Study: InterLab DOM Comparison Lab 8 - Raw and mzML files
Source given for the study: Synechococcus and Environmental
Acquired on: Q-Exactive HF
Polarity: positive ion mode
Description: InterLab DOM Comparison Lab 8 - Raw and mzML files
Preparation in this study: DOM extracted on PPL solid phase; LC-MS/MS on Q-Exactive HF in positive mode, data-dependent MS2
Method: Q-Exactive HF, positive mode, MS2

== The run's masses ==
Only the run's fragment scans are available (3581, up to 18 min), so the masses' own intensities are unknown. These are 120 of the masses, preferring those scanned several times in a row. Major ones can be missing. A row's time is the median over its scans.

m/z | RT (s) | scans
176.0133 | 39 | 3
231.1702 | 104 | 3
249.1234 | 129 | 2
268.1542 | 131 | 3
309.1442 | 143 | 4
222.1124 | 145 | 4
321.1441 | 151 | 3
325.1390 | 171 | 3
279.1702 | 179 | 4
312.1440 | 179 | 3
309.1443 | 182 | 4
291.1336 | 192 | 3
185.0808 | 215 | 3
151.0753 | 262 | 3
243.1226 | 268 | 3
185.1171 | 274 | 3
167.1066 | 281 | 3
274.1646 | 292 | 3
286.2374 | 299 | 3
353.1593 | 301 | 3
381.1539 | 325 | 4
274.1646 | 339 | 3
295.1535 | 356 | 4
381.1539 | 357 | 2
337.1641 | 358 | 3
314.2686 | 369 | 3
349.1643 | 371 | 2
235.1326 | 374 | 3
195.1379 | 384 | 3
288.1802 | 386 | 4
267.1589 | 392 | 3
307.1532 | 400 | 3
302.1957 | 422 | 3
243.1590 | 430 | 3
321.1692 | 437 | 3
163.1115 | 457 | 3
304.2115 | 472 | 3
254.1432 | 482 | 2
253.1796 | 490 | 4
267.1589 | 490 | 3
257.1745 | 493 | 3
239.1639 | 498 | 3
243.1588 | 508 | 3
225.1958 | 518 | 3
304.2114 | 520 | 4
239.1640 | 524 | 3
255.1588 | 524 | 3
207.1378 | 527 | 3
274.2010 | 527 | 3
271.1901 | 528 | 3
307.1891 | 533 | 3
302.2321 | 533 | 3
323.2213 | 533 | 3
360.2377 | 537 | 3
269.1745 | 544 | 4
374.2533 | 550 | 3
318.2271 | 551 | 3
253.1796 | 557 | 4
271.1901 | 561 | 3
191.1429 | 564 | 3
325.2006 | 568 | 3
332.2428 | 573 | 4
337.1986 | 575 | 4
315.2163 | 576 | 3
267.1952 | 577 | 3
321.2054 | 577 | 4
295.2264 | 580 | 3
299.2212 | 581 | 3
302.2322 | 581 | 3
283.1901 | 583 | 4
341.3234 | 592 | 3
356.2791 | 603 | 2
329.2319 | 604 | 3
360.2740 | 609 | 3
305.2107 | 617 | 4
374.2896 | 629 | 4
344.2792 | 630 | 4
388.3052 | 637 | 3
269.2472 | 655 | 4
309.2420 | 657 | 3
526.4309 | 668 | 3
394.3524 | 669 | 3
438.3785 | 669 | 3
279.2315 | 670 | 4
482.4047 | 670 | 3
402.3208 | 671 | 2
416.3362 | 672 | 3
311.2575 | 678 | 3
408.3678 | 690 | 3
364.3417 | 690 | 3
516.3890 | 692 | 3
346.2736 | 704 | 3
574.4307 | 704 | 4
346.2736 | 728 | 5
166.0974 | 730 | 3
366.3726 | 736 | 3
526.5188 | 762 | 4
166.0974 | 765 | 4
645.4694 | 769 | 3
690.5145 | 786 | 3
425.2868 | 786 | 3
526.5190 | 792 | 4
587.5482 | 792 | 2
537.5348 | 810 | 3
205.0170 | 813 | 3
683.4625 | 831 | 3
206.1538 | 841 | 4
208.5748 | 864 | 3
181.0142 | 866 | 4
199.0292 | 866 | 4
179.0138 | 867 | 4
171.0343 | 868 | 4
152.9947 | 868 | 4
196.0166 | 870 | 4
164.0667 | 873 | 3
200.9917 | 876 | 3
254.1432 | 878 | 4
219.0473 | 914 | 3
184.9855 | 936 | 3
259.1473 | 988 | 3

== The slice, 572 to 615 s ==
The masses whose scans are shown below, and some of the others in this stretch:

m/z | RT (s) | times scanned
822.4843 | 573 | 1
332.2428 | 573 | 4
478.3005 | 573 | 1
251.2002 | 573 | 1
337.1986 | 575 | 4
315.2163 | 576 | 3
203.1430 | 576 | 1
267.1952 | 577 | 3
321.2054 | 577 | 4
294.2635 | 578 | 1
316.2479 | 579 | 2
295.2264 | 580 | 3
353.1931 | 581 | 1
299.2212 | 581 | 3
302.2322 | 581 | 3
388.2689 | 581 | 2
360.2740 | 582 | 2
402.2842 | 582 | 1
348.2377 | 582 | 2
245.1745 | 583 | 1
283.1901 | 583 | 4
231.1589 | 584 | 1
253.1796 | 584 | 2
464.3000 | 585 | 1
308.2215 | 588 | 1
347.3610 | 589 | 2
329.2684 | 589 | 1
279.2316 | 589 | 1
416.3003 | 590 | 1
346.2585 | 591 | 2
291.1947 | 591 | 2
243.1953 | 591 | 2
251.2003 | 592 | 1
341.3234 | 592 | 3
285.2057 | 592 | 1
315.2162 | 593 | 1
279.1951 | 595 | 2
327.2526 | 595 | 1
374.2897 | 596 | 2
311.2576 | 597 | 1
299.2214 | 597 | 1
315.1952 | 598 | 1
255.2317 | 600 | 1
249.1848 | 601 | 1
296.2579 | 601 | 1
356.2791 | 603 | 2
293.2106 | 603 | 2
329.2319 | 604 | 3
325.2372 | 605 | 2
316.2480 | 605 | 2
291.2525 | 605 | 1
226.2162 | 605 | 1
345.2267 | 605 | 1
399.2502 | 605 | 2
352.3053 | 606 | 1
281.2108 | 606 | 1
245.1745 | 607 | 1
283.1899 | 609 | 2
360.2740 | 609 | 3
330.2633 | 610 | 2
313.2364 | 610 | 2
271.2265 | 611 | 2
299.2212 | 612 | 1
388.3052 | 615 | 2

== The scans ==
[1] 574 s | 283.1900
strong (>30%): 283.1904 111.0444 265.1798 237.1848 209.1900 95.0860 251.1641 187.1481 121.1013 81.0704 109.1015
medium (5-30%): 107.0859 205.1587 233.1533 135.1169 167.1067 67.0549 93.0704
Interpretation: Ion formula C16H27O4+; adduct and structure open. (p = 1.00).
Peaks: 67.0549 C5H7+; 81.0704 C6H9+; 93.0704 C7H9+; 95.0860 C7H11+; 107.0859 C8H11+; 109.1015 C8H13+; 111.0444 C6H7O2+; 121.1013 C9H13+; 135.1169 C10H15+; 167.1067 C10H15O2+; 187.1481 C14H19+; 205.1587 C14H21O+ (C2H6O3 lost); 209.1900 C14H25O+ (C2H2O3 lost); 233.1533 C15H21O2+; 237.1848 C15H25O2+ (CH2O2 lost); 251.1641 C15H23O3+ (CH4O lost); 265.1798 C16H25O3+ (H2O lost); 283.1904 C16H27O4+ (precursor)

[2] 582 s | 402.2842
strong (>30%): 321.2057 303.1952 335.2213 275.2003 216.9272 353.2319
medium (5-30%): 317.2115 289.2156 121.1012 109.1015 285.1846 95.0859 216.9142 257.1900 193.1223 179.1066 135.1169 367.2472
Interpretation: Ion C21H40NO6+, likely [M+NH4]+ of C21H36O6; structure open. (p = 0.97).
Peaks: 95.0859 C7H11+; 109.1015 C8H13+; 121.1012 C9H13+; 135.1169 C10H15+; 179.1066 C11H15O2+; 193.1223 C12H17O2+; 257.1900 C18H25O+; 275.2003 C18H27O2+; 285.1846 C19H25O2+; 303.1952 C19H27O3+; 317.2115 C20H29O3+; 321.2057 C19H29O4+; 335.2213 C20H31O4+; 353.2319 C20H33O5+

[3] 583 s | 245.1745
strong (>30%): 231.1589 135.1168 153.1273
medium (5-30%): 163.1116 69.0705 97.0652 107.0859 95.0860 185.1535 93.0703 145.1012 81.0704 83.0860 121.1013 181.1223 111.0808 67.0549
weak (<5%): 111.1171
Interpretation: Ion C13H25O4+, likely [M+H]+ of C13H24O4; structure open. (p = 1.00). Likely class: Fatty Acyls.
Candidates for C13H24O4 [M+H]+, with the chance of each: Dimethyl undecanedioate, COC(=O)CCCCCCCCCC(=O)OC (0.14); 12-methoxy-12-oxododecanoic acid, COC(=O)CCCCCCCCCCC(=O)O (0.04); none of these (0.82)
Peaks: 67.0549 C5H7+; 69.0705 C5H9+; 81.0704 C6H9+; 83.0860 C6H11+; 93.0703 C7H9+; 95.0860 C7H11+; 97.0652 C6H9O+; 107.0859 C8H11+; 111.0808 C7H11O+; 111.1171 C8H15+; 121.1013 C9H13+; 135.1168 C10H15+; 145.1012 C11H13+; 153.1273 C10H17O+ (C3H8O3 lost); 163.1116 C11H15O+; 181.1223 C11H17O2+; 185.1535 C11H21O2+ (C2H4O2 lost); 231.1589 C12H23O4+ (CH2 lost)

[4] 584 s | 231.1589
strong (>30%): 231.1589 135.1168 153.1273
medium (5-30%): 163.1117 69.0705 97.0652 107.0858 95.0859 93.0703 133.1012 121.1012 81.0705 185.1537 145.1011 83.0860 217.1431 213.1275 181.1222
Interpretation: Ion formula C12H23O4+; adduct and structure open. (p = 1.00).
Peaks: 69.0705 C5H9+; 81.0705 C6H9+; 83.0860 C6H11+; 93.0703 C7H9+; 95.0859 C7H11+; 97.0652 C6H9O+; 107.0858 C8H11+; 121.1012 C9H13+; 133.1012 C10H13+; 135.1168 C10H15+; 145.1011 C11H13+; 153.1273 C10H17O+ (C2H6O3 lost); 163.1117 C11H15O+; 181.1222 C11H17O2+; 185.1537 C11H21O2+ (CH2O2 lost); 217.1431 C11H21O4+ (CH2 lost); 231.1589 C12H23O4+ (precursor)

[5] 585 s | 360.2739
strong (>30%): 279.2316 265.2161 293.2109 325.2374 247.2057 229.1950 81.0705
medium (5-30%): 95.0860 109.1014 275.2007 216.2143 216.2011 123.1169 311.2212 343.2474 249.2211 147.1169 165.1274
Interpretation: Ion formula C19H38NO5+; adduct and structure open. (p = 1.00).
Peaks: 81.0705 C6H9+; 95.0860 C7H11+; 109.1014 C8H13+; 123.1169 C9H15+; 147.1169 C11H15+; 165.1274 C11H17O+; 229.1950 C17H25+; 247.2057 C17H27O+; 249.2211 C17H29O+; 265.2161 C17H29O2+; 275.2007 C18H27O2+; 279.2316 C18H31O2+; 293.2109 C18H29O3+; 325.2374 C19H33O4+ (H2O + NH3 lost); 343.2474 C19H35O5+ (NH3 lost)

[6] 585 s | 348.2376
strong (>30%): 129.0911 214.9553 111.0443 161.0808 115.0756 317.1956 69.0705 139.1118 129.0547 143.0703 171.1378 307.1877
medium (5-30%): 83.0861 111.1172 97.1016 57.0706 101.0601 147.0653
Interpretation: Ion C17H34NO6+, likely [M+NH4]+ of C17H30O6; structure open. (p = 0.97).
Peaks: 57.0706 C4H9+; 69.0705 C5H9+; 83.0861 C6H11+; 97.1016 C7H13+; 101.0601 C5H9O2+; 111.0443 C6H7O2+; 111.1172 C8H15+; 115.0756 C6H11O2+; 129.0547 C6H9O3+; 129.0911 C7H13O2+; 139.1118 C9H15O+; 143.0703 C7H11O3+; 147.0653 C6H11O4+; 161.0808 C7H13O4+; 171.1378 C10H19O2+; 317.1956 C16H29O6+ (CH5N lost)

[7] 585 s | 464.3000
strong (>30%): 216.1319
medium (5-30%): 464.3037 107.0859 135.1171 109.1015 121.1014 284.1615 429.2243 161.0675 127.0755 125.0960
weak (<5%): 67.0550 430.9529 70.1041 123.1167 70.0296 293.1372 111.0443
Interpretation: Low-mass fragments fit 135.1171 C10H15+, 127.0755 C7H11O2+, 125.0960 C8H13O+, 121.1014 C9H13+, 109.1015 C8H13+, 107.0859 C8H11+.

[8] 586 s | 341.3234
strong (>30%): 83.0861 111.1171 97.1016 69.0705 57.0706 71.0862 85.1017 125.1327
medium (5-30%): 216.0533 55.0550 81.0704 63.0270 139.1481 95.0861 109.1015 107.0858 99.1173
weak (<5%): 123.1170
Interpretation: Ion formula probably C22H45S+. (p = 0.63).
Candidates, with the chance of each: 1-ethylsulfanyl-3,7,11,15-tetramethylhexadec-2-ene, CCSCC=C(C)CCCC(C)CCCC(C)CCCC(C)C as [M+H]+ (0.21); CC(=CC[S+](C)C)CCCC(C)CCCC(C)CCCC(C)C as [M]+ (0.07); none of these (0.72)
Peaks: 55.0550 C4H7+; 57.0706 C4H9+; 63.0270 C2H7S+; 69.0705 C5H9+; 71.0862 C5H11+; 81.0704 C6H9+; 83.0861 C6H11+; 85.1017 C6H13+; 95.0861 C7H11+; 97.1016 C7H13+; 99.1173 C7H15+; 109.1015 C8H13+; 111.1171 C8H15+; 123.1170 C9H15+; 125.1327 C9H17+; 139.1481 C10H19+

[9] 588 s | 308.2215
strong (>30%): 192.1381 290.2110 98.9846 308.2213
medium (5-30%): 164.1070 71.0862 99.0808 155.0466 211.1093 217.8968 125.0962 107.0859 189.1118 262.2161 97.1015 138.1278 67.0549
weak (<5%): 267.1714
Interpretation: Ion C18H30NO3+, likely [M+H]+ of C18H29NO3; structure open. (p = 0.92).
Candidates for C18H29NO3 [M+H]+, with the chance of each: CCCCCc1ccc(C(=O)CCCCCCCC(=O)O)[nH]1 (in silico) (0.18); none of these (0.82)
Peaks: 67.0549 C5H7+; 71.0862 C5H11+; 97.1015 C7H13+; 99.0808 C6H11O+; 107.0859 C8H11+; 125.0962 C8H13O+; 138.1278 C9H16N+; 164.1070 C10H14NO+; 192.1381 C12H18NO+; 262.2161 C17H28NO+ (CH2O2 lost); 290.2110 C18H28NO2+ (H2O lost); 308.2213 C18H30NO3+ (precursor)

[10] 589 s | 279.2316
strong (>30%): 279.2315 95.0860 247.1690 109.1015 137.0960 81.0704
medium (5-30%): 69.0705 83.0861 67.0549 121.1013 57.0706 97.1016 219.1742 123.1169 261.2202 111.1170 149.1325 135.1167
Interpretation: Ion formula C18H31O2+; adduct and structure open. (p = 1.00).
Peaks: 57.0706 C4H9+; 67.0549 C5H7+; 69.0705 C5H9+; 81.0704 C6H9+; 83.0861 C6H11+; 95.0860 C7H11+; 97.1016 C7H13+; 109.1015 C8H13+; 111.1170 C8H15+; 121.1013 C9H13+; 123.1169 C9H15+; 135.1167 C10H15+; 137.0960 C9H13O+; 149.1325 C11H17+; 219.1742 C15H23O+ (C3H8O lost); 279.2315 C18H31O2+ (precursor)

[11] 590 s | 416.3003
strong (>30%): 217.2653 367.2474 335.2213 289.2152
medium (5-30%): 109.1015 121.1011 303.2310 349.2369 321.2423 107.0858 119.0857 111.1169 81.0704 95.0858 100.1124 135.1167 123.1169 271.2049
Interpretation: Ion formula probably C22H42NO6+. (p = 0.83).
Peaks: 81.0704 C6H9+; 95.0858 C7H11+; 100.1124 C6H14N+; 107.0858 C8H11+; 109.1015 C8H13+; 111.1169 C8H15+; 119.0857 C9H11+; 121.1011 C9H13+; 123.1169 C9H15+; 135.1167 C10H15+; 321.2423 C20H33O3+; 335.2213 C20H31O4+; 349.2369 C21H33O4+; 367.2474 C21H35O5+

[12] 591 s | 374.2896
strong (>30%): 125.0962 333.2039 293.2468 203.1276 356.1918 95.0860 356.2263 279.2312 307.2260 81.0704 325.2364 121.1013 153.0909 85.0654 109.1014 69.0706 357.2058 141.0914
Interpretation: Ion formula probably C20H40NO5+. (p = 0.83).
Peaks: 69.0706 C5H9+; 81.0704 C6H9+; 85.0654 C5H9O+; 95.0860 C7H11+; 109.1014 C8H13+; 121.1013 C9H13+; 125.0962 C8H13O+; 141.0914 C8H13O2+; 153.0909 C9H13O2+; 203.1276 C10H19O4+

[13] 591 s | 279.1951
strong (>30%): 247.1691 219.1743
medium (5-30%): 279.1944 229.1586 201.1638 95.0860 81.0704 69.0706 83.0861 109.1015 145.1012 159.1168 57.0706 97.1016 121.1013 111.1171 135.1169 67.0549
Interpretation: Ion formula C17H27O3+; adduct and structure open. May be an in-source fragment. (p = 1.00).
Peaks: 57.0706 C4H9+; 67.0549 C5H7+; 69.0706 C5H9+; 81.0704 C6H9+; 83.0861 C6H11+; 95.0860 C7H11+; 97.1016 C7H13+; 109.1015 C8H13+; 111.1171 C8H15+; 121.1013 C9H13+; 135.1169 C10H15+; 145.1012 C11H13+; 159.1168 C12H15+; 201.1638 C15H21+ (C2H6O3 lost); 219.1743 C15H23O+ (C2H4O2 lost); 229.1586 C16H21O+; 247.1691 C16H23O2+ (CH4O lost); 279.1944 C17H27O3+ (precursor)

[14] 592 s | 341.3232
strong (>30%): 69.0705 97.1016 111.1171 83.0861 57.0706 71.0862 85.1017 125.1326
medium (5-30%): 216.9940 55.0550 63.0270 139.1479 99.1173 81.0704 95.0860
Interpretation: Ion formula probably C22H45S+. (p = 0.63).
Candidates, with the chance of each: 1-ethylsulfanyl-3,7,11,15-tetramethylhexadec-2-ene, CCSCC=C(C)CCCC(C)CCCC(C)CCCC(C)C as [M+H]+ (0.21); CC(=CC[S+](C)C)CCCC(C)CCCC(C)CCCC(C)C as [M]+ (0.07); none of these (0.72)
Peaks: 55.0550 C4H7+; 57.0706 C4H9+; 63.0270 C2H7S+; 69.0705 C5H9+; 71.0862 C5H11+; 81.0704 C6H9+; 83.0861 C6H11+; 85.1017 C6H13+; 95.0860 C7H11+; 97.1016 C7H13+; 99.1173 C7H15+; 111.1171 C8H15+; 125.1326 C9H17+; 139.1479 C10H19+

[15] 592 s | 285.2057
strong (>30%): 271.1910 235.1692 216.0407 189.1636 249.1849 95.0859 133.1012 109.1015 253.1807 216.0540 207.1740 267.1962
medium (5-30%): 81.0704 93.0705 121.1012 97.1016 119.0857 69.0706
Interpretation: Ion C16H29O4+, likely [M+H]+ of C16H28O4; structure open. (p = 0.87).
Peaks: 69.0706 C5H9+; 81.0704 C6H9+; 93.0705 C7H9+; 95.0859 C7H11+; 97.1016 C7H13+; 109.1015 C8H13+; 119.0857 C9H11+; 121.1012 C9H13+; 133.1012 C10H13+; 189.1636 C14H21+; 207.1740 C14H23O+ (C2H6O3 lost); 235.1692 C15H23O2+; 249.1849 C16H25O2+ (2 H2O lost); 253.1807 C15H25O3+ (CH4O lost); 267.1962 C16H27O3+ (H2O lost); 271.1910 C15H27O4+ (CH2 lost)

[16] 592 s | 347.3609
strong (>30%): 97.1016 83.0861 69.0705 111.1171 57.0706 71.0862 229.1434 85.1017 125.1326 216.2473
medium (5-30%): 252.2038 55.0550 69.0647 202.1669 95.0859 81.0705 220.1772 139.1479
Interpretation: Low-mass fragments fit 139.1479 C10H19+, 125.1326 C9H17+, 111.1171 C8H15+, 97.1016 C7H13+, 95.0859 C7H11+, 85.1017 C6H13+, 83.0861 C6H11+, 81.0705 C6H9+.

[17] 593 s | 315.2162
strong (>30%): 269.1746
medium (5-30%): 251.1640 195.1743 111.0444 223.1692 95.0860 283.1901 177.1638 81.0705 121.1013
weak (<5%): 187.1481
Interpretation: Ion C17H31O5+, likely [M+H]+ of C17H30O5; structure open. (p = 0.87).
Peaks: 81.0705 C6H9+; 95.0860 C7H11+; 111.0444 C6H7O2+; 121.1013 C9H13+; 177.1638 C13H21+; 187.1481 C14H19+; 195.1743 C13H23O+; 223.1692 C14H23O2+ (C3H8O3 lost); 251.1640 C15H23O3+; 269.1746 C15H25O4+ (C2H6O lost); 283.1901 C16H27O4+ (CH4O lost)

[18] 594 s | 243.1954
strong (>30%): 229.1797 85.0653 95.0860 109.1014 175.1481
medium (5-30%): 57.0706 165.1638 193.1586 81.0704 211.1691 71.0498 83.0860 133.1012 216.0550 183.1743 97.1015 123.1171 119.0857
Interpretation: Ion C14H27O3+, likely [M+H]+ of C14H26O3; structure open. (p = 0.98).
Candidates for C14H26O3 [M+H]+, with the chance of each: methyl 11-oxotridecanoate, CCC(=O)CCCCCCCCCC(=O)OC (0.14); none of these (0.86)
Peaks: 57.0706 C4H9+; 71.0498 C4H7O+; 81.0704 C6H9+; 83.0860 C6H11+; 85.0653 C5H9O+; 95.0860 C7H11+; 97.1015 C7H13+; 109.1014 C8H13+; 119.0857 C9H11+; 123.1171 C9H15+; 133.1012 C10H13+; 165.1638 C12H21+ (C2H6O3 lost); 175.1481 C13H19+; 183.1743 C12H23O+ (C2H4O2 lost); 193.1586 C13H21O+; 211.1691 C13H23O2+ (CH4O lost); 229.1797 C13H25O3+ (CH2 lost)

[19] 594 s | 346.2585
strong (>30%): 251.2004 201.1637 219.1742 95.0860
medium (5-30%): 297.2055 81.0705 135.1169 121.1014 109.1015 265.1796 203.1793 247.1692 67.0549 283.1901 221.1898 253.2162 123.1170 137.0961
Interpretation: Ion formula C18H36NO5+; adduct and structure open. (p = 1.00).
Peaks: 67.0549 C5H7+; 81.0705 C6H9+; 95.0860 C7H11+; 109.1015 C8H13+; 121.1014 C9H13+; 123.1170 C9H15+; 135.1169 C10H15+; 137.0961 C9H13O+; 201.1637 C15H21+; 203.1793 C15H23+; 219.1742 C15H23O+; 221.1898 C15H25O+; 247.1692 C16H23O2+; 251.2004 C16H27O2+; 253.2162 C16H29O2+ (C2H7NO3 lost); 265.1796 C16H25O3+; 283.1901 C16H27O4+

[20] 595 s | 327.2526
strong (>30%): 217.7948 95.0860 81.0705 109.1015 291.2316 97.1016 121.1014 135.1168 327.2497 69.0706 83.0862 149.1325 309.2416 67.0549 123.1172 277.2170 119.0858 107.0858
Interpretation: Losses from the precursor: H2O to 309.2416, 2 H2O to 291.2316. Low-mass fragments fit 149.1325 C11H17+, 135.1168 C10H15+, 123.1172 C9H15+, 121.1014 C9H13+, 119.0858 C9H11+, 109.1015 C8H13+, 107.0858 C8H11+, 97.1016 C7H13+, 95.0860 C7H11+, 83.0862 C6H11+, 81.0705 C6H9+.

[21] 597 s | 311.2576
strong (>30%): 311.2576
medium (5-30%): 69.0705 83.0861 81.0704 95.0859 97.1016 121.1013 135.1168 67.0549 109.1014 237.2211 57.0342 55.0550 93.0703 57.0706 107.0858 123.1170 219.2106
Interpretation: Ion formula C19H35O3+; adduct and structure open. (p = 1.00). Likely class: Glycerolipids.
Peaks: 55.0550 C4H7+; 57.0342 C3H5O+; 57.0706 C4H9+; 67.0549 C5H7+; 69.0705 C5H9+; 81.0704 C6H9+; 83.0861 C6H11+; 93.0703 C7H9+; 95.0859 C7H11+; 97.1016 C7H13+; 107.0858 C8H11+; 109.1014 C8H13+; 121.1013 C9H13+; 123.1170 C9H15+; 135.1168 C10H15+; 219.2106 C16H27+ (C3H8O3 lost); 237.2211 C16H29O+ (C3H6O2 lost); 311.2576 C19H35O3+ (precursor)

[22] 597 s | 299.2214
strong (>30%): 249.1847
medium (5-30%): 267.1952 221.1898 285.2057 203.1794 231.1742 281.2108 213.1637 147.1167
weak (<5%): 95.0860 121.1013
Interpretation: A weak lead: FA 16:2;O2 methyl ester, C17H30O4, [M+H]+. (p = 0.55).
Peaks: 95.0860 C7H11+; 121.1013 C9H13+; 147.1167 C11H15+; 203.1794 C15H23+; 213.1637 C16H21+; 221.1898 C15H25O+ (C2H6O3 lost); 231.1742 C16H23O+; 249.1847 C16H25O2+; 267.1952 C16H27O3+ (CH4O lost); 281.2108 C17H29O3+ (H2O lost); 285.2057 C16H29O4+ (CH2 lost)

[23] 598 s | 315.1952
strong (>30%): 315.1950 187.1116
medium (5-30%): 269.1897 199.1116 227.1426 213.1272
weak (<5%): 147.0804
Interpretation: Neutral formula C20H26O3 ([M+H]+); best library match 1,4a-dimethyl-9-oxo-7-propan-2-yl-3,4,10,10a-tetrahydro-2H-phenanthrene-1-carboxylic acid, SMILES CC(C)c1ccc2c(c1)C(=O)CC1C(C)(C(=O)O)CCCC21C. Compound class: Lipids and lipid-like molecules / Prenol lipids.
Peaks: 147.0804 C10H11O+; 187.1116 C13H15O+; 199.1116 C14H15O+; 213.1272 C15H17O+; 227.1426 C16H19O+ (C4H8O2 lost); 269.1897 C19H25O+ (CH2O2 lost); 315.1950 C20H27O3+ (precursor)

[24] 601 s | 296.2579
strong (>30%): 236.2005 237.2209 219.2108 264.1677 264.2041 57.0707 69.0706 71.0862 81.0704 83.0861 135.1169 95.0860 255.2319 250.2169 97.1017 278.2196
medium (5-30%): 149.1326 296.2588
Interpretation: Ion formula probably C18H34NO2+. (p = 0.89).
Peaks: 57.0707 C4H9+; 69.0706 C5H9+; 71.0862 C5H11+; 81.0704 C6H9+; 83.0861 C6H11+; 95.0860 C7H11+; 97.1017 C7H13+; 135.1169 C10H15+; 149.1326 C11H17+; 219.2108 C16H27+ (C2H7NO2 lost); 236.2005 C15H26NO+ (C3H8O lost); 237.2209 C16H29O+ (C2H5NO lost); 250.2169 C16H28NO+ (C2H6O lost); 255.2319 C16H31O2+ (C2H3N lost); 296.2588 C18H34NO2+ (precursor)

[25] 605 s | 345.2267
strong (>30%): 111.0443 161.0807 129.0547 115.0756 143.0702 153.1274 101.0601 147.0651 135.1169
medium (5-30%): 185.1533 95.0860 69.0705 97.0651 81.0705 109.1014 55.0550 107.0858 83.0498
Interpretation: Tentative formulas, best first: C18H33O6+ 0.83. If right, neutral C18H32O6, [M+H]+. Under C18H33O6+: assigned product ions: 185.1533 C11H21O2+, 161.0807 C7H13O4+, 153.1274 C10H17O+, 147.0651 C6H11O4+, 143.0702 C7H11O3+, 135.1169 C10H15+, 129.0547 C6H9O3+, 115.0756 C6H11O2+, 111.0443 C6H7O2+, 109.1014 C8H13+, 107.0858 C8H11+, 101.0601 C5H9O2+, 97.0651 C6H9O+, 95.0860 C7H11+, 83.0498 C5H7O+, 81.0705 C6H9+, 69.0705 C5H9+, 55.0550 C4H7+. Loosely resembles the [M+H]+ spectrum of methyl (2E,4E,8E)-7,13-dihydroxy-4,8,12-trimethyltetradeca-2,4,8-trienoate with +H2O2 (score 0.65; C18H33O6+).

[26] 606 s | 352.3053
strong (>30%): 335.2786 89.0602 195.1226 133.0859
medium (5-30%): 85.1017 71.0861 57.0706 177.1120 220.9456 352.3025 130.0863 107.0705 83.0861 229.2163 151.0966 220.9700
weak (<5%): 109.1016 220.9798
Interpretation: Ion C18H42NO5+, likely [M+NH4]+ of C18H38O5; structure open. (p = 0.95). Likely class: Organooxygen compounds.
Candidates for C18H38O5 [M+NH4]+, with the chance of each: 2-[2-[2-(2-decoxyethoxy)ethoxy]ethoxy]ethanol, CCCCCCCCCCOCCOCCOCCOCCO (0.37); 2-[2-[2-[2-(8-methylnonoxy)ethoxy]ethoxy]ethoxy]ethanol, CC(C)CCCCCCCOCCOCCOCCOCCO (0.05); none of these (0.58)
Peaks: 57.0706 C4H9+; 71.0861 C5H11+; 83.0861 C6H11+; 85.1017 C6H13+; 107.0705 C4H11O3+; 109.1016 C8H13+; 151.0966 C6H15O4+; 195.1226 C8H19O5+; 352.3025 C18H42NO5+ (precursor)

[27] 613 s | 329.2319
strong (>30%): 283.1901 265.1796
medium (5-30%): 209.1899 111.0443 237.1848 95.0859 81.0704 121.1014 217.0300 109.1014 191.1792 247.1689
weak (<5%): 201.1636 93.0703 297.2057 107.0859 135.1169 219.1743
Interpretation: Ion C18H33O5+, likely [M+H]+ of C18H32O5; structure open. (p = 0.87).
Peaks: 81.0704 C6H9+; 93.0703 C7H9+; 95.0859 C7H11+; 107.0859 C8H11+; 109.1014 C8H13+; 111.0443 C6H7O2+; 121.1014 C9H13+; 135.1169 C10H15+; 191.1792 C14H23+; 201.1636 C15H21+; 209.1899 C14H25O+; 219.1743 C15H23O+; 237.1848 C15H25O2+ (C3H8O3 lost); 247.1689 C16H23O2+; 265.1796 C16H25O3+; 283.1901 C16H27O4+ (C2H6O lost); 297.2057 C17H29O4+ (CH4O lost)

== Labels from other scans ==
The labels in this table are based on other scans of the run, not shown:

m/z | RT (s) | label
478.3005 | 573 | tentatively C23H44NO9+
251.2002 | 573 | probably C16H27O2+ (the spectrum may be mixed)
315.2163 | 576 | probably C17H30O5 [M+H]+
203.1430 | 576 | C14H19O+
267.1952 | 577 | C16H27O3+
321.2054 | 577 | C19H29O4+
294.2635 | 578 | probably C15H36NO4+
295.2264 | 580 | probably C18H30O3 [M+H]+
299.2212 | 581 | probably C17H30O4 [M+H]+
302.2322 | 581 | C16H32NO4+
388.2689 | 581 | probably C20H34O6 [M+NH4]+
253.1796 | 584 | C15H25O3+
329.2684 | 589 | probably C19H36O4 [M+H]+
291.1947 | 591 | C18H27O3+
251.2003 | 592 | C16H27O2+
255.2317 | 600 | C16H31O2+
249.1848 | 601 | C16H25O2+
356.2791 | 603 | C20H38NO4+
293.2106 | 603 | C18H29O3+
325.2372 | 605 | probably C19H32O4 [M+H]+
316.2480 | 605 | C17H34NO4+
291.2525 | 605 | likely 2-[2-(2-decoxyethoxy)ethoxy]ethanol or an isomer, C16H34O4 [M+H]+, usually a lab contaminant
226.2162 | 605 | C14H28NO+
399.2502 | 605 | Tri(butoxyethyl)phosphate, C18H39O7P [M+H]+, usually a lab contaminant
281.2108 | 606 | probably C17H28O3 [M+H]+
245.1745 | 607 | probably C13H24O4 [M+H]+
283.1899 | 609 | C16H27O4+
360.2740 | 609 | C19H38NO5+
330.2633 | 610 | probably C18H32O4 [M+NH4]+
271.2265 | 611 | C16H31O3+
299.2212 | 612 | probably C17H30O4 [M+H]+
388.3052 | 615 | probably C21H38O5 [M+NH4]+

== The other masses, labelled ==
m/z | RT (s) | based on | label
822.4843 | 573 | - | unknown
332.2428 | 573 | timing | probably [M+NH4]+ of the molecule that gives 315.2163 (C17H30O5)
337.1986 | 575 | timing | probably [M+Na]+ of the molecule that gives 315.2163 (C17H30O5)
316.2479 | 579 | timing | probably [M+NH4]+ of the molecule that gives 299.2212 (C17H30O4)
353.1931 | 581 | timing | probably [M+Na]+ of the molecule that gives 348.2377 (C17H30O6)
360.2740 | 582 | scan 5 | C19H38NO5+
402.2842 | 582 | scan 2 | probably C21H36O6 [M+NH4]+
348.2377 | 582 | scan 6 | probably C17H30O6 [M+NH4]+
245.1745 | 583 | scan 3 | probably C13H24O4 [M+H]+
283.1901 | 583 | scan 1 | C16H27O4+
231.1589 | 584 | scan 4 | C12H23O4+
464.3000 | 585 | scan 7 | unknown
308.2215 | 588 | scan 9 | probably C18H29NO3 [M+H]+
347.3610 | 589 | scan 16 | unknown
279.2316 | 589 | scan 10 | C18H31O2+
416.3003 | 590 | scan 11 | tentatively C22H42NO6+
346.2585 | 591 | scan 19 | C18H36NO5+
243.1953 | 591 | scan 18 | probably C14H26O3 [M+H]+
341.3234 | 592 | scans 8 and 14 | tentatively C22H45S+
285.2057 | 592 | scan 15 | probably C16H28O4 [M+H]+
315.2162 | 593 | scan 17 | probably C17H30O5 [M+H]+
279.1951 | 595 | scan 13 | C17H27O3+
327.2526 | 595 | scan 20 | unknown
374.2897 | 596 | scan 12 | tentatively C20H40NO5+
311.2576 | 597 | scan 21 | C19H35O3+
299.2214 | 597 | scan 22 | tentatively FA 16:2;O2 methyl ester, C17H30O4 [M+H]+
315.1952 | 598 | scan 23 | putatively 1,4a-dimethyl-9-oxo-7-propan-2-yl-3,4,10,10a-tetrahydro-2H-phenanthrene-1-carboxylic acid, C20H26O3 [M+H]+
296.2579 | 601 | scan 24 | tentatively C18H34NO2+
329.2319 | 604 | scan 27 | probably C18H32O5 [M+H]+
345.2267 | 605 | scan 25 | unknown
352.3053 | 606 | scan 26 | probably C18H38O5 [M+NH4]+
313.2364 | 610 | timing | probably [M+H]+ of the molecule that gives 330.2633 (C18H32O4)

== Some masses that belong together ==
- At 576 s, 3 masses probably come from one molecule, C17H30O5: 315.2163 [M+H]+, 337.1986 [M+Na]+ and 332.2428 [M+NH4]+.
- At 581 s, 2 masses probably come from one molecule, C17H30O4: 299.2212 [M+H]+ and 316.2479 [M+NH4]+.
- At 582 s, 2 masses probably come from one molecule, C17H30O6: 348.2377 [M+NH4]+ and 353.1931 [M+Na]+.
- At 610 s, 2 masses probably come from one molecule, C18H32O4: 330.2633 [M+NH4]+ and 313.2364 [M+H]+.